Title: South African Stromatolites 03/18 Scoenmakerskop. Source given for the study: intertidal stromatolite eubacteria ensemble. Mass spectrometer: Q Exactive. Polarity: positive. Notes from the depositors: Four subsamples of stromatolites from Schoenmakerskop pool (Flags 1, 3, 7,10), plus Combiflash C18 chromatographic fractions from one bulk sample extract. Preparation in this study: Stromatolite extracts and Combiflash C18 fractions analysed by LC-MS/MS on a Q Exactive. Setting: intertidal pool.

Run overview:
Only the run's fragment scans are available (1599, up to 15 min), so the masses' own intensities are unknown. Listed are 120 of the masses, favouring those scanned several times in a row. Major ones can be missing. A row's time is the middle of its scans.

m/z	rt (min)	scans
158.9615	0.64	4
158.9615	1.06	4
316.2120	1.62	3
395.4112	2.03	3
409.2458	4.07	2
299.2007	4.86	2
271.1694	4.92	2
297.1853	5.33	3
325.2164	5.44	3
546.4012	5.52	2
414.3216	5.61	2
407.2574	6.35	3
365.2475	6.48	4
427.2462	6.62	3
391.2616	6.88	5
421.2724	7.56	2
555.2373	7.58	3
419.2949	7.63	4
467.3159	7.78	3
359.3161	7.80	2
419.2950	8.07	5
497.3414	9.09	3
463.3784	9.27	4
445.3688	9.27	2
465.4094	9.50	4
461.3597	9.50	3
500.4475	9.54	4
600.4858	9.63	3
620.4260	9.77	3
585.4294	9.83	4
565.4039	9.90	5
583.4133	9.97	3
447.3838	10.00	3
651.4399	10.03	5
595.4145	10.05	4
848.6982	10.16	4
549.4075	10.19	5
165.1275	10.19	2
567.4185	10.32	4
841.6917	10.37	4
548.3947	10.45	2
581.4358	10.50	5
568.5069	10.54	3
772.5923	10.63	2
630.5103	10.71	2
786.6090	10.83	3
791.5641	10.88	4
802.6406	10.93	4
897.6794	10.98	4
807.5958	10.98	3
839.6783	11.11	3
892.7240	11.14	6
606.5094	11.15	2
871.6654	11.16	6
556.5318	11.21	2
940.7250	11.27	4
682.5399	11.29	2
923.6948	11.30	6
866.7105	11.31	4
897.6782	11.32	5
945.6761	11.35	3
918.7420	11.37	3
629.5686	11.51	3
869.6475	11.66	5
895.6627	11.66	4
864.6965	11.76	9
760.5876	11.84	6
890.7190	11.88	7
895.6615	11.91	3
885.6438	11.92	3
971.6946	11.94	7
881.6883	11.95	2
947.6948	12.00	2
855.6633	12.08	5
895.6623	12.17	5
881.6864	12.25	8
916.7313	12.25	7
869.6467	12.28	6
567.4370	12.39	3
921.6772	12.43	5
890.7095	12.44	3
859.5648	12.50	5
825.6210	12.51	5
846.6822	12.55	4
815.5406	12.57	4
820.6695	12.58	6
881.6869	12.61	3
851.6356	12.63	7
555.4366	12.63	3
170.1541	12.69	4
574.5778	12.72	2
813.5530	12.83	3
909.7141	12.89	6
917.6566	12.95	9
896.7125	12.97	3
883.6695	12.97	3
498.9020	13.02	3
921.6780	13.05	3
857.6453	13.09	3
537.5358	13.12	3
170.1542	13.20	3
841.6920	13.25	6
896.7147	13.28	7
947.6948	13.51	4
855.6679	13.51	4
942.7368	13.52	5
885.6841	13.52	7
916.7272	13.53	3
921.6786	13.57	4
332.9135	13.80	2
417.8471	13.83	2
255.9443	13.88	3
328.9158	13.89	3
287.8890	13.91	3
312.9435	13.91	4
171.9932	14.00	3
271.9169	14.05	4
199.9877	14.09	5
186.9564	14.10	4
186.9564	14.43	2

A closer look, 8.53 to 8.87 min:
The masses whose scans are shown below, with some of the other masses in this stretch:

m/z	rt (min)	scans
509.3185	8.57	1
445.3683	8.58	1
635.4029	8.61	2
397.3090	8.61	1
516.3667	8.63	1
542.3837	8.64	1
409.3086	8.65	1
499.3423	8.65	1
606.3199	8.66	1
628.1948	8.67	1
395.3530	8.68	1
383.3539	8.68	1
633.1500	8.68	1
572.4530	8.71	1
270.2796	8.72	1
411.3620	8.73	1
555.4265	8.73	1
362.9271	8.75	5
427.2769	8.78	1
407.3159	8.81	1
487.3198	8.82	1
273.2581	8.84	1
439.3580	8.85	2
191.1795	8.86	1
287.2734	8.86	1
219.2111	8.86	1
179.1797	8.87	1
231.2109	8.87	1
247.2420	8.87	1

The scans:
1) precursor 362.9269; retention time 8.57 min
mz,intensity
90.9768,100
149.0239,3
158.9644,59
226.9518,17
Reads as salt cluster ion. (p = 0.94)

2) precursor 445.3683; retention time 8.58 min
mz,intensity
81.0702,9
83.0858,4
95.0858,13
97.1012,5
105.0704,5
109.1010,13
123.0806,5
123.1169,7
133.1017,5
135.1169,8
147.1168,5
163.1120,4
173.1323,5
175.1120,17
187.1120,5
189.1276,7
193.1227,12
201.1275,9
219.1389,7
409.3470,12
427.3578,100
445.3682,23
Likely formula C29H48O3 ([M+H]+, ion C29H49O3+). (p = 0.72).
Assigned peaks: 81.0702 C6H9+; 83.0858 C6H11+; 95.0858 C7H11+; 97.1012 C7H13+; 105.0704 C8H9+; 109.1010 C8H13+; 123.0806 C8H11O+; 123.1169 C9H15+; 133.1017 C10H13+; 135.1169 C10H15+; 147.1168 C11H15+; 163.1120 C11H15O+; 173.1323 C13H17+; 175.1120 C12H15O+; 187.1120 C13H15O+; 189.1276 C13H17O+; 193.1227 C12H17O2+; 201.1275 C14H17O+; 219.1389 C14H19O2+; 409.3470 C29H45O+ (2 H2O lost); 427.3578 C29H47O2+ (H2O lost); 445.3682 C29H49O3+ (precursor)
Candidates for C29H48O3 [M+H]+, with the chance of each: 16% CC(C)CCCC(C)C1CCC2(C)C3C(=O)CC4C(C)C(O)CCC4(C)C34OC4CC12C; 84% not listed

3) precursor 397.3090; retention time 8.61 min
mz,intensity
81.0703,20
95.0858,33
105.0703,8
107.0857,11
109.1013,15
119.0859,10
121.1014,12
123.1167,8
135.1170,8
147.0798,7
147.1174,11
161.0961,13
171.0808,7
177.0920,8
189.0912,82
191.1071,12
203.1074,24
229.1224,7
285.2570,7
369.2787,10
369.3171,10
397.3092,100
Composition C27H41O2+; not identified further. (p = 0.99). Likely class: Steroids and steroid derivatives.
Assigned peaks: 81.0703 C6H9+; 95.0858 C7H11+; 105.0703 C8H9+; 107.0857 C8H11+; 109.1013 C8H13+; 119.0859 C9H11+; 123.1167 C9H15+; 135.1170 C10H15+; 147.0798 C10H11O+; 147.1174 C11H15+; 161.0961 C11H13O+; 171.0808 C12H11O+; 177.0920 C11H13O2+; 189.0912 C12H13O2+; 191.1071 C12H15O2+; 203.1074 C13H15O2+; 229.1224 C15H17O2+; 285.2570 C21H33+; 369.2787 C25H37O2+ (C2H4 lost); 397.3092 C27H41O2+ (precursor)
Candidates for C27H40O2 [M+H]+, with the chance of each: 6% CC(C)CCCC(C)C1CCC2C3=C(CCC21C)C1(C)CCC(=O)CC1=CC3=O (in silico); 4% CC(C)CCCC(C)C1CCC2C3=CC(=O)C4=CC(=O)CCC4(C)C3CCC21C (in silico); 90% not listed

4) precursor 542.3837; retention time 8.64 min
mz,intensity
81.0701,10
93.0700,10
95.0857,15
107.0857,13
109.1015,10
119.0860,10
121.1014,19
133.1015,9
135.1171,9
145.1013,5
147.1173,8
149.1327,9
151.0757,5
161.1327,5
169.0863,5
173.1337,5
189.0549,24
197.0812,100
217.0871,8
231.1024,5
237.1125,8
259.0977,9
Tentative composition C33H52NO5+. (p = 0.82).
Assigned peaks: 81.0701 C6H9+; 93.0700 C7H9+; 95.0857 C7H11+; 107.0857 C8H11+; 109.1015 C8H13+; 119.0860 C9H11+; 133.1015 C10H13+; 135.1171 C10H15+; 145.1013 C11H13+; 147.1173 C11H15+; 149.1327 C11H17+; 151.0757 C9H11O2+; 161.1327 C12H17+; 169.0863 C9H13O3+; 189.0549 C11H9O3+; 197.0812 C10H13O4+; 231.1024 C14H15O3+; 237.1125 C13H17O4+; 259.0977 C15H15O4+

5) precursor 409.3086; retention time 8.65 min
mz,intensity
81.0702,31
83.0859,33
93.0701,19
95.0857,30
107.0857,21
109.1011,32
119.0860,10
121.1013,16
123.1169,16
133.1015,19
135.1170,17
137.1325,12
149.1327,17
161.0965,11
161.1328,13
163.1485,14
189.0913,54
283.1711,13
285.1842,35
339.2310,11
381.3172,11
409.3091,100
By mass alone: 163.1485 C12H19+, 161.1328 C12H17+, 149.1327 C11H17+, 137.1325 C10H17+, 135.1170 C10H15+, 133.1015 C10H13+, 123.1169 C9H15+, 119.0860 C9H11+, 109.1011 C8H13+, 107.0857 C8H11+, 95.0857 C7H11+, 93.0701 C7H9+, 83.0859 C6H11+, 81.0702 C6H9+. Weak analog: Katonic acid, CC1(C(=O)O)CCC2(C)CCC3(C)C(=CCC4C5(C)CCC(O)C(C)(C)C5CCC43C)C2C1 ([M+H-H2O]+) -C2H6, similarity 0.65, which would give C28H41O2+.

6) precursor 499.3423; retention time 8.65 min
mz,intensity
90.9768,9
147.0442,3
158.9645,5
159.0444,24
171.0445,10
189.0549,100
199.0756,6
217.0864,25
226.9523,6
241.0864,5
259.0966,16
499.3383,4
Tentative composition C31H47O5+. (p = 0.65).
Assigned peaks: 159.0444 C10H7O2+; 171.0445 C11H7O2+; 189.0549 C11H9O3+; 199.0756 C13H11O2+; 217.0864 C13H13O3+; 241.0864 C15H13O3+; 259.0966 C15H15O4+; 499.3383 C31H47O5+ (precursor)

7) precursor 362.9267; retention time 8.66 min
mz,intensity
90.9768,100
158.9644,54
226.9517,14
Reads as salt cluster ion. (p = 0.94)

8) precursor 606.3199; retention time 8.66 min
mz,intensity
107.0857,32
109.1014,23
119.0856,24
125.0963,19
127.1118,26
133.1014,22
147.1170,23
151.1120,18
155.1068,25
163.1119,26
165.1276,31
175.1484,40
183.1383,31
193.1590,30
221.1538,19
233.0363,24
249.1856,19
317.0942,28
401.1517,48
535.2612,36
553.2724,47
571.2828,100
Neutral losses: H2O + NH3 to 571.2828. By mass alone: 165.1276 C11H17O+, 163.1119 C11H15O+, 155.1068 C9H15O2+, 151.1120 C10H15O+, 147.1170 C11H15+, 133.1014 C10H13+, 127.1118 C8H15O+, 125.0963 C8H13O+, 119.0856 C9H11+, 109.1014 C8H13+, 107.0857 C8H11+. Formula candidates: C32H49NO8P+ 0.37.

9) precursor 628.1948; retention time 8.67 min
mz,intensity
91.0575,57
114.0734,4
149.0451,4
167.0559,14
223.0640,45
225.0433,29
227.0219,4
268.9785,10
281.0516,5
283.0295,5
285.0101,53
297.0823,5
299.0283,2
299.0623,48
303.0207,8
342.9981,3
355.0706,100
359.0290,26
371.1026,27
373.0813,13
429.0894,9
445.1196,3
Reads as siloxane background ion. (p = 0.95)

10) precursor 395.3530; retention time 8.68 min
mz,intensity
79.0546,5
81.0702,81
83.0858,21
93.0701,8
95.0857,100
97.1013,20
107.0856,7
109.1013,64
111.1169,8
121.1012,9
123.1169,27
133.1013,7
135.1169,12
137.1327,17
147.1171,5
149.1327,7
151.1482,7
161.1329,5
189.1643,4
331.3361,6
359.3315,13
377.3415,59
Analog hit: FA 22:1 | [M+H]+ | delta +56.0262 | +C3H4O. Ion C25H47O3+, neutral C25H46O3. The link is tentative.
Assigned peaks: 81.0702 C6H9+; 83.0858 C6H11+; 93.0701 C7H9+; 95.0857 C7H11+; 97.1013 C7H13+; 107.0856 C8H11+; 109.1013 C8H13+; 111.1169 C8H15+; 123.1169 C9H15+; 135.1169 C10H15+; 137.1327 C10H17+; 149.1327 C11H17+; 151.1482 C11H19+; 359.3315 C25H43O+ (2 H2O lost); 377.3415 C25H45O2+ (H2O lost)

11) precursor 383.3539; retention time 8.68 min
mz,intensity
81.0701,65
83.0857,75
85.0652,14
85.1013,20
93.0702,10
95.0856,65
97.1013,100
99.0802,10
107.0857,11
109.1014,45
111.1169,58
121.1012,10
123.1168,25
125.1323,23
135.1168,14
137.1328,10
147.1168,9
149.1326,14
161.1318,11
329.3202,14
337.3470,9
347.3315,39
Likely formula C24H46O3 ([M+H]+, ion C24H47O3+). (p = 0.78).
Assigned peaks: 81.0701 C6H9+; 83.0857 C6H11+; 85.0652 C5H9O+; 85.1013 C6H13+; 93.0702 C7H9+; 95.0856 C7H11+; 97.1013 C7H13+; 99.0802 C6H11O+; 107.0857 C8H11+; 109.1014 C8H13+; 111.1169 C8H15+; 123.1168 C9H15+; 125.1323 C9H17+; 135.1168 C10H15+; 137.1328 C10H17+; 147.1168 C11H15+; 149.1326 C11H17+; 161.1318 C12H17+; 329.3202 C24H41+ (3 H2O lost); 337.3470 C23H45O+ (CH2O2 lost); 347.3315 C24H43O+ (2 H2O lost)

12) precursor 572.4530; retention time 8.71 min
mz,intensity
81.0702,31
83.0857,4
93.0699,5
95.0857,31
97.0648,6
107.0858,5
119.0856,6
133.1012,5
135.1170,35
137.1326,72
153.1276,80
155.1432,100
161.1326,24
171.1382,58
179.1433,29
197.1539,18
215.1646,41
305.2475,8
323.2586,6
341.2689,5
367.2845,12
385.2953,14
Likely formula C32H58O7 ([M+NH4]+, ion C32H62NO7+). (p = 0.98).
Assigned peaks: 81.0702 C6H9+; 83.0857 C6H11+; 93.0699 C7H9+; 95.0857 C7H11+; 97.0648 C6H9O+; 107.0858 C8H11+; 119.0856 C9H11+; 133.1012 C10H13+; 135.1170 C10H15+; 137.1326 C10H17+; 153.1276 C10H17O+; 155.1432 C10H19O+; 161.1326 C12H17+; 171.1382 C10H19O2+; 179.1433 C12H19O+; 197.1539 C12H21O2+; 215.1646 C12H23O3+; 305.2475 C20H33O2+; 323.2586 C20H35O3+; 341.2689 C20H37O4+; 367.2845 C22H39O4+; 385.2953 C22H41O5+

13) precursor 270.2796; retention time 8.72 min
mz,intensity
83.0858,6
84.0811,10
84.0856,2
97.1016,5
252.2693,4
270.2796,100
Likely formula C17H35NO ([M+H]+, ion C17H36NO+). (p = 0.93).
Assigned peaks: 83.0858 C6H11+; 84.0811 C5H10N+; 97.1016 C7H13+; 252.2693 C17H34N+ (H2O lost); 270.2796 C17H36NO+ (precursor)

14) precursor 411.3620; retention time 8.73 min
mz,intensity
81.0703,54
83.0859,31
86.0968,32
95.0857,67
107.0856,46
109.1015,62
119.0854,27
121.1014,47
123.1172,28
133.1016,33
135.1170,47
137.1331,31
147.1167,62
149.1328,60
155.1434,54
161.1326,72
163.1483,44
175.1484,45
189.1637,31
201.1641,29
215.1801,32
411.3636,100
By mass alone: 163.1483 C12H19+, 161.1326 C12H17+, 155.1434 C10H19O+, 149.1328 C11H17+, 147.1167 C11H15+, 137.1331 C10H17+, 135.1170 C10H15+, 133.1016 C10H13+, 123.1172 C9H15+, 119.0854 C9H11+, 109.1015 C8H13+, 107.0856 C8H11+, 95.0857 C7H11+, 86.0968 C5H12N+, 83.0859 C6H11+, 81.0703 C6H9+.

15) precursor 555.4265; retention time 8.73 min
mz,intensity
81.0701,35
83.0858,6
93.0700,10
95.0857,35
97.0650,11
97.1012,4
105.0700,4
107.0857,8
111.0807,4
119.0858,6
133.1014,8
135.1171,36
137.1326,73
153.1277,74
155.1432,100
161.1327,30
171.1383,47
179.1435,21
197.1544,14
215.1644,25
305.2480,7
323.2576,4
Appears at about the same time as scan 12, and the two masses fit one molecule, C32H58O7, as [M+NH4]+ there and [M+H]+ here. That would make the ion C32H59O7+.
Assigned peaks: 81.0701 C6H9+; 83.0858 C6H11+; 93.0700 C7H9+; 95.0857 C7H11+; 97.0650 C6H9O+; 97.1012 C7H13+; 105.0700 C8H9+; 107.0857 C8H11+; 119.0858 C9H11+; 133.1014 C10H13+; 135.1171 C10H15+; 137.1326 C10H17+; 153.1277 C10H17O+; 155.1432 C10H19O+; 161.1327 C12H17+; 171.1383 C10H19O2+; 179.1435 C12H19O+; 197.1544 C12H21O2+; 215.1644 C12H23O3+; 305.2480 C20H33O2+; 323.2576 C20H35O3+

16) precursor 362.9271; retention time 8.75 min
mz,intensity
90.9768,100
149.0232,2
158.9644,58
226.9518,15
Reads as salt cluster ion. (p = 0.94)

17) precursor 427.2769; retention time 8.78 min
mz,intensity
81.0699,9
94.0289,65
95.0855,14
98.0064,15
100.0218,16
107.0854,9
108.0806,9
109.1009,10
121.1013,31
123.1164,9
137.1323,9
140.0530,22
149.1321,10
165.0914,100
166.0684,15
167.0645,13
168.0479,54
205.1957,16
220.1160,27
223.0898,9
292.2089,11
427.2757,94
By mass alone: 165.0914 C10H13O2+, 149.1321 C11H17+, 137.1323 C10H17+, 123.1164 C9H15+, 109.1009 C8H13+, 108.0806 C7H10N+, 107.0854 C8H11+, 95.0855 C7H11+, 94.0289 C5H4NO+, 81.0699 C6H9+.

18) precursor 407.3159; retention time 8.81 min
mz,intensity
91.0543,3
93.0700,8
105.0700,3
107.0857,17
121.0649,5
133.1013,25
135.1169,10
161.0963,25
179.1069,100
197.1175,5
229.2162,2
Likely formula C25H42O4 ([M+H]+, ion C25H43O4+). (p = 0.91).
Assigned peaks: 93.0700 C7H9+; 107.0857 C8H11+; 121.0649 C8H9O+; 133.1013 C10H13+; 135.1169 C10H15+; 161.0963 C11H13O+; 179.1069 C11H15O2+; 197.1175 C11H17O3+
Candidates for C25H42O4 [M+H]+, with the chance of each: 21% CCCCCCCCCCCCCC(=O)OC1CC(C)(C)C2=CC(=O)OC2(C)C1 (in silico); 79% not listed

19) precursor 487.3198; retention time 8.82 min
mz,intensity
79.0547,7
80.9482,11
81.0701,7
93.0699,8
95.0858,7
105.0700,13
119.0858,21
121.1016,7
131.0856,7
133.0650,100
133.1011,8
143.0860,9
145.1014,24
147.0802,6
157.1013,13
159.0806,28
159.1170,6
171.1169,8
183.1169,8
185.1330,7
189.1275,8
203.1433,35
By mass alone: 171.1169 C13H15+, 159.1170 C12H15+, 157.1013 C12H13+, 145.1014 C11H13+, 143.0860 C11H11+, 133.1011 C10H13+, 131.0856 C10H11+, 119.0858 C9H11+, 105.0700 C8H9+, 95.0858 C7H11+, 93.0699 C7H9+, 81.0701 C6H9+, 79.0547 C6H7+. Formula candidates: C25H47N2O5S+ 0.22; C26H48O6P+ 0.13; C33H43O3+ 0.12.

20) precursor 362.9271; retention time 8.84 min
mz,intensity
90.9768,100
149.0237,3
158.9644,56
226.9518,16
Reads as salt cluster ion. (p = 0.94)

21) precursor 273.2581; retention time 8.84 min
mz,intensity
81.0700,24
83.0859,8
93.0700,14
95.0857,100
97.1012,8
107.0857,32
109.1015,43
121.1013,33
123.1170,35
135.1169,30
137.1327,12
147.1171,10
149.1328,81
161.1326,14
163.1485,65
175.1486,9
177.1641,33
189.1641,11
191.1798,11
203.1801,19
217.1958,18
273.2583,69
Composition C20H33+; not identified further. (p = 1.00).
Assigned peaks: 81.0700 C6H9+; 83.0859 C6H11+; 93.0700 C7H9+; 95.0857 C7H11+; 97.1012 C7H13+; 107.0857 C8H11+; 109.1015 C8H13+; 123.1170 C9H15+; 135.1169 C10H15+; 137.1327 C10H17+; 147.1171 C11H15+; 149.1328 C11H17+; 161.1326 C12H17+; 163.1485 C12H19+; 175.1486 C13H19+ (C7H14 lost); 177.1641 C13H21+ (C7H12 lost); 189.1641 C14H21+ (C6H12 lost); 191.1798 C14H23+ (C6H10 lost); 203.1801 C15H23+ (C5H10 lost); 217.1958 C16H25+ (C4H8 lost); 273.2583 C20H33+ (precursor)

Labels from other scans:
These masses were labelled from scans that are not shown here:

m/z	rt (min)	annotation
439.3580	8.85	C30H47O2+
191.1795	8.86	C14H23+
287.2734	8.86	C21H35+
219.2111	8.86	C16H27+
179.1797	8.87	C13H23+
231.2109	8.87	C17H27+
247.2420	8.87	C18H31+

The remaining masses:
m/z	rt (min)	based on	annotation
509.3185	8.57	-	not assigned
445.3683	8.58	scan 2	probably C29H48O3 [M+H]+
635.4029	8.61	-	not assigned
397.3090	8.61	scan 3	C27H41O2+
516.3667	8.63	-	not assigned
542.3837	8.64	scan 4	tentatively C33H52NO5+
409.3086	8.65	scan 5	not assigned
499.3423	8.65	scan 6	tentatively C31H47O5+
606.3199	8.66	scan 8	not assigned
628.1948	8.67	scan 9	probably a siloxane background ion
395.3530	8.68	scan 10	probably C25H46O3 [M+H]+
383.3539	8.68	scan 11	probably C24H46O3 [M+H]+
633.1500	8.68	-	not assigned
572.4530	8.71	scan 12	probably C32H58O7 [M+NH4]+
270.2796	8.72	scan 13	probably C17H35NO [M+H]+
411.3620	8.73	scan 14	not assigned
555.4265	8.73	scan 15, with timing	probably [M+H]+ of the molecule that gives 572.4530 (C32H58O7)
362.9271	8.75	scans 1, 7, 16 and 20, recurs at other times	probably a salt cluster ion (perhaps background, or a peak's tail)
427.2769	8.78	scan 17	not assigned
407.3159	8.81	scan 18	probably C25H42O4 [M+H]+
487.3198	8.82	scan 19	not assigned
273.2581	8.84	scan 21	C20H33+

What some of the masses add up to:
- At 8.71 min, 2 masses probably come from one molecule, C32H58O7: 572.4530 [M+NH4]+ and 555.4265 [M+H]+.